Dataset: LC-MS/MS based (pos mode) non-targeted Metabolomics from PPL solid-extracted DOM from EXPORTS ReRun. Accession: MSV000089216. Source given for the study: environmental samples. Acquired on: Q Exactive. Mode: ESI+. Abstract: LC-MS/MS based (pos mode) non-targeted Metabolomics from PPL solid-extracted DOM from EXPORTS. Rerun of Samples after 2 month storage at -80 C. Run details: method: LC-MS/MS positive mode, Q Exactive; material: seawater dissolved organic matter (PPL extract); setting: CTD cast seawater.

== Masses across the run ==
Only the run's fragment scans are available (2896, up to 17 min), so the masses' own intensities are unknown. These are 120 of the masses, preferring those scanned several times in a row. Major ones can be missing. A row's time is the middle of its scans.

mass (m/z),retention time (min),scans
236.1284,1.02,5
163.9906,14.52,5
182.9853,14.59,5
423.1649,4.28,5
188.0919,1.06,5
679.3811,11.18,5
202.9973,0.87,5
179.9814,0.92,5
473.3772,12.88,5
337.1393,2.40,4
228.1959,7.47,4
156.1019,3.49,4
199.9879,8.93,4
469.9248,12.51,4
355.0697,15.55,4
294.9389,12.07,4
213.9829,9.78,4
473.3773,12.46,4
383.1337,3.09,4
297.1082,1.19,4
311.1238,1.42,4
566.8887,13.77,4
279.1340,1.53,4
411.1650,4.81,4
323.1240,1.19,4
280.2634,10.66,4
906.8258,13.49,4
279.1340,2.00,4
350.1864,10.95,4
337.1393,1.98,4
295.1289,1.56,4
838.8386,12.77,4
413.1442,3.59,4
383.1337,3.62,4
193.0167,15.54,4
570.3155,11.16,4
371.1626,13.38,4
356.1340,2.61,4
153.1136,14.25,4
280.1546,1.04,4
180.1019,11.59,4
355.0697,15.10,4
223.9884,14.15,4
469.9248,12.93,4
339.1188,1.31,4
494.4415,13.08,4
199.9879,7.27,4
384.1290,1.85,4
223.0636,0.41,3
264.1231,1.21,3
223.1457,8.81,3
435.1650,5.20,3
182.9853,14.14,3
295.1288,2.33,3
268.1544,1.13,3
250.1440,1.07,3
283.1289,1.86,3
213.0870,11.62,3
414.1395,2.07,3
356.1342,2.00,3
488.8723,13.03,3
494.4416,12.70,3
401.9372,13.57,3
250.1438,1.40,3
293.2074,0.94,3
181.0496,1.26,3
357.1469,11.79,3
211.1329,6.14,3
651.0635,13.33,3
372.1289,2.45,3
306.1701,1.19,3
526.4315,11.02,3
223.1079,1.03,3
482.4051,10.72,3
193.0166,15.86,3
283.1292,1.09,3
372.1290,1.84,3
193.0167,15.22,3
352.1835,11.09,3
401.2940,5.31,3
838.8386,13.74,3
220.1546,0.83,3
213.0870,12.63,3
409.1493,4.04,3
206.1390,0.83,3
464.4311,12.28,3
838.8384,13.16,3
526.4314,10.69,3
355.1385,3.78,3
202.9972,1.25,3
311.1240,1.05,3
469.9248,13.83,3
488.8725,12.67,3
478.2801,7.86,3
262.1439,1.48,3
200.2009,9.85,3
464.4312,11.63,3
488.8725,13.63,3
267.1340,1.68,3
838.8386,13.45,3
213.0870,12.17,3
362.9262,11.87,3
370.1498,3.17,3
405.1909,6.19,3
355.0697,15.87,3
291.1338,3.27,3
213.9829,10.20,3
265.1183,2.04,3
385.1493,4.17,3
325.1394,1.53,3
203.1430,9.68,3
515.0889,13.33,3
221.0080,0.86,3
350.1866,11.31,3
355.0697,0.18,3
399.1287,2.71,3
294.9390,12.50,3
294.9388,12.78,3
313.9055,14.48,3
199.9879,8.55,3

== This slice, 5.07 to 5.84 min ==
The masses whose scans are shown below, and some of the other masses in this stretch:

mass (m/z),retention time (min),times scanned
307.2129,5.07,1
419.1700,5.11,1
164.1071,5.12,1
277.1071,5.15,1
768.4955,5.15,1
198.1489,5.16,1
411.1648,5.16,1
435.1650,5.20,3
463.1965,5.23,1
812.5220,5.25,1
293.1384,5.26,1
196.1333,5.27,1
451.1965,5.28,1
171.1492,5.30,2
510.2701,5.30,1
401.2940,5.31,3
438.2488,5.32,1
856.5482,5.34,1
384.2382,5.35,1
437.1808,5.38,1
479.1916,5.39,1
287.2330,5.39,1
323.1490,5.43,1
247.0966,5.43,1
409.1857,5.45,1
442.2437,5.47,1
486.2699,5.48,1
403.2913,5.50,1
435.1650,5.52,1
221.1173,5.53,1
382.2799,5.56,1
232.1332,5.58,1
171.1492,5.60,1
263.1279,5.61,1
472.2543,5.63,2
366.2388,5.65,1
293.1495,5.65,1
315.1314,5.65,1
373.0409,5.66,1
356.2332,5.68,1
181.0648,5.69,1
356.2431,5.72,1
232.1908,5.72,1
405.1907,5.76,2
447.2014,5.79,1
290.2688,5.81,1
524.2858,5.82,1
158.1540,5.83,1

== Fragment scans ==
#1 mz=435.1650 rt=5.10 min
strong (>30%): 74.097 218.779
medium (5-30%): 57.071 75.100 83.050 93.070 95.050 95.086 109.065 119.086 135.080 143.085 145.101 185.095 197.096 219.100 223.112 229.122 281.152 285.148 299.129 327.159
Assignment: Best ion formula, uncertain: C22H27O9+. Some main peaks are unassigned, so the spectrum may be mixed.

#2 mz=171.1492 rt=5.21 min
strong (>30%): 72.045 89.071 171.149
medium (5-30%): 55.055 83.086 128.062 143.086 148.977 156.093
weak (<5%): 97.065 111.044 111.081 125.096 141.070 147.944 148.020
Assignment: [M+H]+ of C9H18N2O; best candidate, uncertain: 3-Cyclohexyl-1,1-dimethylurea, CN(C)C(=O)NC1CCCCC1. (p = 0.54).
Peaks:
- 55.055 C4H7+
- 72.045 C3H6NO+ (C6H13N lost)
- 83.086 C6H11+ (C3H8N2O lost)
- 89.071 C3H9N2O+ (C6H10 lost)
- 125.096 C8H13O+ (CH6N2 lost)
- 171.149 C9H19N2O+ precursor
Structure candidates for C9H18N2O [M+H]+, most likely first:
- 0.54 3-Cyclohexyl-1,1-dimethylurea, CN(C)C(=O)NC1CCCCC1
- 0.46 none of these

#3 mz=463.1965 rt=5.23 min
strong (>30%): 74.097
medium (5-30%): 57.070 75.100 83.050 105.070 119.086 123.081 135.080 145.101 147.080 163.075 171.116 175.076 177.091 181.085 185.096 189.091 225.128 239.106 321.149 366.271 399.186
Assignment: Best ion formula, uncertain: C24H31O9+. (p = 0.88).
Peaks:
- 57.070 C4H9+
- 83.050 C5H7O+
- 105.070 C8H9+
- 119.086 C9H11+
- 123.081 C8H11O+
- 135.080 C9H11O+
- 145.101 C11H13+
- 147.080 C10H11O+
- 175.076 C11H11O2+
- 177.091 C11H13O2+
- 185.096 C13H13O+
- 189.091 C12H13O2+
- 225.128 C16H17O+
- 321.149 C21H21O3+

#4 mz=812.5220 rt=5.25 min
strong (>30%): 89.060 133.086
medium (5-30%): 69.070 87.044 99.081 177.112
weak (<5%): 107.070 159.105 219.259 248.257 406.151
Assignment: Ion C36H78NO18+, likely [M+NH4]+ of C36H74O18; structure open. (p = 0.89). Class: Organooxygen compounds.
Peaks:
- 69.070 C5H9+
- 87.044 C4H7O2+
- 89.060 C4H9O2+
- 99.081 C6H11O+
- 133.086 C6H13O3+
- 177.112 C8H17O4+
- 406.151 C20H24NO8+

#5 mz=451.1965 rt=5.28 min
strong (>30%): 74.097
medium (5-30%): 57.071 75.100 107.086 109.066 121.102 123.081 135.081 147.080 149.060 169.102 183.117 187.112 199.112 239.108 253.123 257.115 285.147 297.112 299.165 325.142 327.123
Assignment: Best ion formula, uncertain: C23H31O9+. This scan alone may not settle the call. Some main peaks are unassigned, so the spectrum may be mixed.

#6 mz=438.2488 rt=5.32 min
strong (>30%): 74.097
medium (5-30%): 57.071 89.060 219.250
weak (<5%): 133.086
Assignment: Best ion formula, uncertain: C23H36NO7+. The call may need more than this one scan. (p = 0.61).
Peaks:
- 57.071 C4H9+
- 89.060 C4H9O2+

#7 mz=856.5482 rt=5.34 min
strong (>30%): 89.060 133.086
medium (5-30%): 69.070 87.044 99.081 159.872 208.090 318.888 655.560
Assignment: Best ion formula, uncertain: C38H82NO19+. (p = 0.66). Class: Organooxygen compounds.
Peaks:
- 69.070 C5H9+
- 87.044 C4H7O2+
- 89.060 C4H9O2+
- 99.081 C6H11O+
- 133.086 C6H13O3+
Structure candidates for C38H78O19 [M+NH4]+, most likely first:
- 0.08 CCC(CO)(COCCOCCOCCOCCOCCOCCOCCOCCO)COCCOCCOCCOCCOCCOCCOCCOCCO (in silico)
- 0.04 OCCOCCOCCOCCOCCOCCOCCOCCOCCCCOCCOCCOCCOCCOCCOCCOCCOCCOCCO
- 0.88 none of these

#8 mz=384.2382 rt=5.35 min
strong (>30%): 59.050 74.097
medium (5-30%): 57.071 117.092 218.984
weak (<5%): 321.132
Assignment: Best ion formula, uncertain: C20H34NO6+. (p = 0.50).
Peaks:
- 57.071 C4H9+
- 59.050 C3H7O+
- 74.097 C4H12N+
- 117.092 C6H13O2+

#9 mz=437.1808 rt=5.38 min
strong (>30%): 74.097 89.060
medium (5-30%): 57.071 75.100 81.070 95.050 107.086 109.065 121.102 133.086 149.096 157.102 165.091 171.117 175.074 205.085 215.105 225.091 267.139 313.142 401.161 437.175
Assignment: Best ion formula, uncertain: C22H29O9+. (p = 0.60).
Peaks:
- 57.071 C4H9+
- 81.070 C6H9+
- 89.060 C4H9O2+
- 95.050 C6H7O+
- 107.086 C8H11+
- 109.065 C7H9O+
- 121.102 C9H13+
- 133.086 C6H13O3+
- 149.096 C10H13O+
- 157.102 C12H13+
- 165.091 C10H13O2+
- 171.117 C13H15+
- 225.091 C15H13O2+
- 267.139 C18H19O2+
- 401.161 C22H25O7+ (2 H2O lost)
Structure candidates for C22H28O9 [M+H]+, most likely first:
- 0.14 holocanthone, CC(=O)OC1C(=O)OC2CC3C(C)=CC(=O)C(O)C3(C)C3C4(O)OCC23C1C(C)C4O
- 0.05 CC=C(C)C(=O)OC1CC(C)(O)C2(O)CCC(C)(C=C3OC(=O)C(COC(C)=O)=C31)O2
- 0.81 none of these

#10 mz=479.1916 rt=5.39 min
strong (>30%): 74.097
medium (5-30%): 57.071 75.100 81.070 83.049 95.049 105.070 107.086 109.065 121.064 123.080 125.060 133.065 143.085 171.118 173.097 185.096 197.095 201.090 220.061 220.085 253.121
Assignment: Fragments with one fitting formula: 125.060 C7H9O2+, 123.080 C8H11O+, 109.065 C7H9O+, 107.086 C8H11+, 105.070 C8H9+, 95.049 C6H7O+, 83.049 C5H7O+, 81.070 C6H9+, 74.097 C4H12N+.

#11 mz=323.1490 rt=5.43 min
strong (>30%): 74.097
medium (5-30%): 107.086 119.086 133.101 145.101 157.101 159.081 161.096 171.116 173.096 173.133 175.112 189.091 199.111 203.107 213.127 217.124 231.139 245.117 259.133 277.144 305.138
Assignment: Ion C17H23O6+, likely [M+H]+ of C17H22O6; structure open. (p = 0.94).
Peaks:
- 107.086 C8H11+
- 119.086 C9H11+
- 133.101 C10H13+
- 145.101 C11H13+
- 157.101 C12H13+
- 159.081 C11H11O+
- 161.096 C11H13O+
- 171.116 C13H15+
- 173.096 C12H13O+
- 173.133 C13H17+
- 175.112 C12H15O+
- 189.091 C12H13O2+
- 199.111 C14H15O+
- 203.107 C13H15O2+
- 213.127 C15H17O+
- 217.124 C14H17O2+
- 231.139 C15H19O2+ (C2H4O4 lost)
- 259.133 C16H19O3+ (CH2O2 + H2O lost)
- 277.144 C16H21O4+ (CH2O2 lost)
- 305.138 C17H21O5+ (H2O lost)

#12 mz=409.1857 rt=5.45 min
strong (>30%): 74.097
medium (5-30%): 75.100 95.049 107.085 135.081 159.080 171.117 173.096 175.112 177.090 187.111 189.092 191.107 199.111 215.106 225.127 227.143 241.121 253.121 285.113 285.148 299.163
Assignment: Best ion formula, uncertain: C21H29O8+.

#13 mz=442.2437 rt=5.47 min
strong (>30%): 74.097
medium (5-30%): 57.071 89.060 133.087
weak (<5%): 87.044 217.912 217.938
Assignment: Best ion formula, uncertain: C22H36NO8+. (p = 0.77).
Peaks:
- 57.071 C4H9+
- 89.060 C4H9O2+
- 133.087 C6H13O3+

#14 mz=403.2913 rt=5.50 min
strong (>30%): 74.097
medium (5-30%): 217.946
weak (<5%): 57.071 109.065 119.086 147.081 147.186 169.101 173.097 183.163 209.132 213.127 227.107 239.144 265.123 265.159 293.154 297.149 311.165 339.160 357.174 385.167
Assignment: Fragments with one fitting formula: 74.097 C4H12N+. Tentative formulas, best first: C19H39N4O5+, score 0.10.

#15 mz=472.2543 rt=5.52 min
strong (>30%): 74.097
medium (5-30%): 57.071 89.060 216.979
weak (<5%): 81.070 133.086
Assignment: Fragments with one fitting formula: 89.060 C4H9O2+, 74.097 C4H12N+.

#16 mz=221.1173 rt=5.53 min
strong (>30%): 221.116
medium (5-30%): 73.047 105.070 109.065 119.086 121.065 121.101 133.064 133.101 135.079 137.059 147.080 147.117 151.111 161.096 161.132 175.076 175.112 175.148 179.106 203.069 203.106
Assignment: Neutral losses: CH2O2 to 175.112, C2H6O to 175.076, C2H4O2 to 161.096, C2H2O3 to 147.117. Fragments with one fitting formula: 147.117 C11H15+, 133.101 C10H13+, 121.065 C8H9O+, 119.086 C9H11+, 109.065 C7H9O+, 105.070 C8H9+.

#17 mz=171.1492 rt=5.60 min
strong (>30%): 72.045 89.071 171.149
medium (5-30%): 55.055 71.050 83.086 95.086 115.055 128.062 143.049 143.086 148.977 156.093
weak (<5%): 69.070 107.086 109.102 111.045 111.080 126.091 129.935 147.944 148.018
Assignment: [M+H]+ of C9H18N2O; best candidate, uncertain: 3-Cyclohexyl-1,1-dimethylurea, CN(C)C(=O)NC1CCCCC1. (p = 0.53).
Peaks:
- 55.055 C4H7+
- 69.070 C5H9+
- 71.050 C4H7O+
- 72.045 C3H6NO+ (C6H13N lost)
- 83.086 C6H11+ (C3H8N2O lost)
- 89.071 C3H9N2O+ (C6H10 lost)
- 95.086 C7H11+ (C2H8N2O lost)
- 109.102 C8H13+ (CH6N2O lost)
- 171.149 C9H19N2O+ precursor
Structure candidates for C9H18N2O [M+H]+, most likely first:
- 0.53 3-Cyclohexyl-1,1-dimethylurea, CN(C)C(=O)NC1CCCCC1
- 0.47 none of these

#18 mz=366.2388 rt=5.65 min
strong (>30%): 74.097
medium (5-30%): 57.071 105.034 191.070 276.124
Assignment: Tentative formulas, best first: C19H32N3O4+, score 0.89. Top candidate: [M+H]+ of C19H31N3O4. Under C19H32N3O4+: fragment formulas: 191.070 C11H11O3+, 105.034 C7H5O+, 74.097 C4H12N+, 57.071 C4H9+.

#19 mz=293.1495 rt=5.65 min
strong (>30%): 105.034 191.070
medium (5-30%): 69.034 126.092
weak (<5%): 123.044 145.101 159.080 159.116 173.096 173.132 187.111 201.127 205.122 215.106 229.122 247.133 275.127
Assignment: Best ion formula, uncertain: C15H21N2O4+. This ion alone may not settle the call. (p = 0.56).
Peaks:
- 69.034 C4H5O+
- 105.034 C7H5O+
- 123.044 C7H7O2+
- 126.092 C7H12NO+
- 145.101 C11H13+
- 159.116 C12H15+
- 187.111 C13H15O+
- 191.070 C11H11O3+

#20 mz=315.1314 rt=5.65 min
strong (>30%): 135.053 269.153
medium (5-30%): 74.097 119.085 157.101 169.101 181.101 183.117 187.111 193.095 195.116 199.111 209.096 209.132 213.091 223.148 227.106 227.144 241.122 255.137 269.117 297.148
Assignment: Fragments with one fitting formula: 119.085 C9H11+, 74.097 C4H12N+.

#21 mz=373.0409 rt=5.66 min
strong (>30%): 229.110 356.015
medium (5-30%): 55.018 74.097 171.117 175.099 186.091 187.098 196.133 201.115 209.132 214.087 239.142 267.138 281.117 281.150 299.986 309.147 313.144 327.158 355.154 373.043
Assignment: Neutral losses: NH3 to 356.015. Fragments with one fitting formula: 74.097 C4H12N+, 55.018 C3H3O+.

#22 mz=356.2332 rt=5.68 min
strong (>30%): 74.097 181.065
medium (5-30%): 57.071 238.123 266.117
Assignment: Tentative formulas, best first: C21H30N3O2+, score 0.81. Top candidate: [M+H]+ of C21H29N3O2. Under C21H30N3O2+: assigned product ions: 238.123 C16H16NO+, 181.065 C13H9O+, 74.097 C4H12N+, 57.071 C4H9+.

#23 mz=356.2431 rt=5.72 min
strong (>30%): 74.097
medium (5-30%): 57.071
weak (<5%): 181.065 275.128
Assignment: Best ion formula, uncertain: C19H34NO5+. (p = 0.58).
Peaks:
- 57.071 C4H9+
- 74.097 C4H12N+

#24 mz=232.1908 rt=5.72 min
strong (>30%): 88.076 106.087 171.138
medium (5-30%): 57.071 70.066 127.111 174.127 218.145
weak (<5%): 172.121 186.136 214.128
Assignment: [M+H]+ of C12H25NO3, probably N,N-bis(2-hydroxyethyl)octanamide, CCCCCCCC(=O)N(CCO)CCO. (p = 0.76). Class: Fatty Acyls.
Peaks:
- 57.071 C4H9+ from *CCCC
- 70.066 C4H8N+
- 88.076 C4H10NO+
- 106.087 C4H12NO2+ from *N(CCO)CCO
- 127.111 C8H15O+ from *C(=O)CCCCCCC
- 171.138 C10H19O2+ (C2H7NO lost)
Structure candidates for C12H25NO3 [M+H]+, most likely first:
- 0.76 N,N-bis(2-hydroxyethyl)octanamide, CCCCCCCC(=O)N(CCO)CCO
- 0.24 none of these

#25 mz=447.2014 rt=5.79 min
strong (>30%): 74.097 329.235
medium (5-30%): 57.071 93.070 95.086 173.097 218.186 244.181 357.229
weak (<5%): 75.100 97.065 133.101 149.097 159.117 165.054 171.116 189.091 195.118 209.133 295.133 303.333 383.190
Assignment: Best ion formula, uncertain: C24H31O8+. This ion alone may not settle the call. Some main peaks are unassigned, so the spectrum may be mixed.

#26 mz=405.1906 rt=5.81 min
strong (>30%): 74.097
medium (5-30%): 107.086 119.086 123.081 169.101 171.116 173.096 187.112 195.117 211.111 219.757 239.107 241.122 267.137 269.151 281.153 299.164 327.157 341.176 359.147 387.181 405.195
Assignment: Best ion formula, uncertain: C22H29O7+. Some main peaks are unassigned, so the spectrum may be mixed.

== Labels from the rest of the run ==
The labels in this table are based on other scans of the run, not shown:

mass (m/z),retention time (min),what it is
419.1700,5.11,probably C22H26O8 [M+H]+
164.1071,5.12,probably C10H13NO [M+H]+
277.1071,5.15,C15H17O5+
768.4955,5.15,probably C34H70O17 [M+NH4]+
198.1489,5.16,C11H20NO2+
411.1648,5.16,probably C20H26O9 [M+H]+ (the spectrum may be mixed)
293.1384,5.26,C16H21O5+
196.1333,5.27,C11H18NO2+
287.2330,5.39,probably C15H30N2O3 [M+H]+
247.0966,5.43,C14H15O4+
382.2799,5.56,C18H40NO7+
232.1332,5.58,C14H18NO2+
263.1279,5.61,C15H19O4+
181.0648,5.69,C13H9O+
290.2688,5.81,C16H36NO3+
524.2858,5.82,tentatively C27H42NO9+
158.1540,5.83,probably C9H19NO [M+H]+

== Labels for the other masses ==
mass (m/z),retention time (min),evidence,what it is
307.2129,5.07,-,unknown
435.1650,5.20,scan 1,tentatively C22H27O9+ (the spectrum may be mixed)
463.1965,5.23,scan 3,tentatively C24H31O9+
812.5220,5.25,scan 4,probably C36H74O18 [M+NH4]+
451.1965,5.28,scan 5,tentatively C23H31O9+ (the spectrum may be mixed)
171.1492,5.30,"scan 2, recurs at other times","tentatively 3-Cyclohexyl-1,1-dimethylurea, C9H18N2O [M+H]+ (perhaps background, or a peak's tail)"
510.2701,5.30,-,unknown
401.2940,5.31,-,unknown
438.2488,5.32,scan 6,tentatively C23H36NO7+
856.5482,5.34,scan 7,tentatively C38H82NO19+
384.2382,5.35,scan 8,tentatively C20H34NO6+
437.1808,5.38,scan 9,tentatively C22H29O9+
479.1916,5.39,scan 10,unknown
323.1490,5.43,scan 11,probably C17H22O6 [M+H]+
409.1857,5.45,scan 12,tentatively C21H29O8+
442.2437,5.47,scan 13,tentatively C22H36NO8+
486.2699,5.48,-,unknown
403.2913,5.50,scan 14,unknown
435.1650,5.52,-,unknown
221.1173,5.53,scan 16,unknown
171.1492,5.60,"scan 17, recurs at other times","tentatively 3-Cyclohexyl-1,1-dimethylurea, C9H18N2O [M+H]+ (perhaps background, or a peak's tail)"
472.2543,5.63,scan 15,unknown
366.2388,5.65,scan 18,unknown
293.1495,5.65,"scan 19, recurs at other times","tentatively C15H21N2O4+ (perhaps background, or a peak's tail)"
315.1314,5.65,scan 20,unknown
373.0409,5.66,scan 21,unknown
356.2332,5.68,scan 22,unknown
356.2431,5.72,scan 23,tentatively C19H34NO5+
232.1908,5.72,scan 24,"likely N,N-bis(2-hydroxyethyl)octanamide, C12H25NO3 [M+H]+, usually a lab contaminant"
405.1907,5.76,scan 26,tentatively C22H29O7+ (the spectrum may be mixed)
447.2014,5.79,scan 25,tentatively C24H31O8+ (the spectrum may be mixed)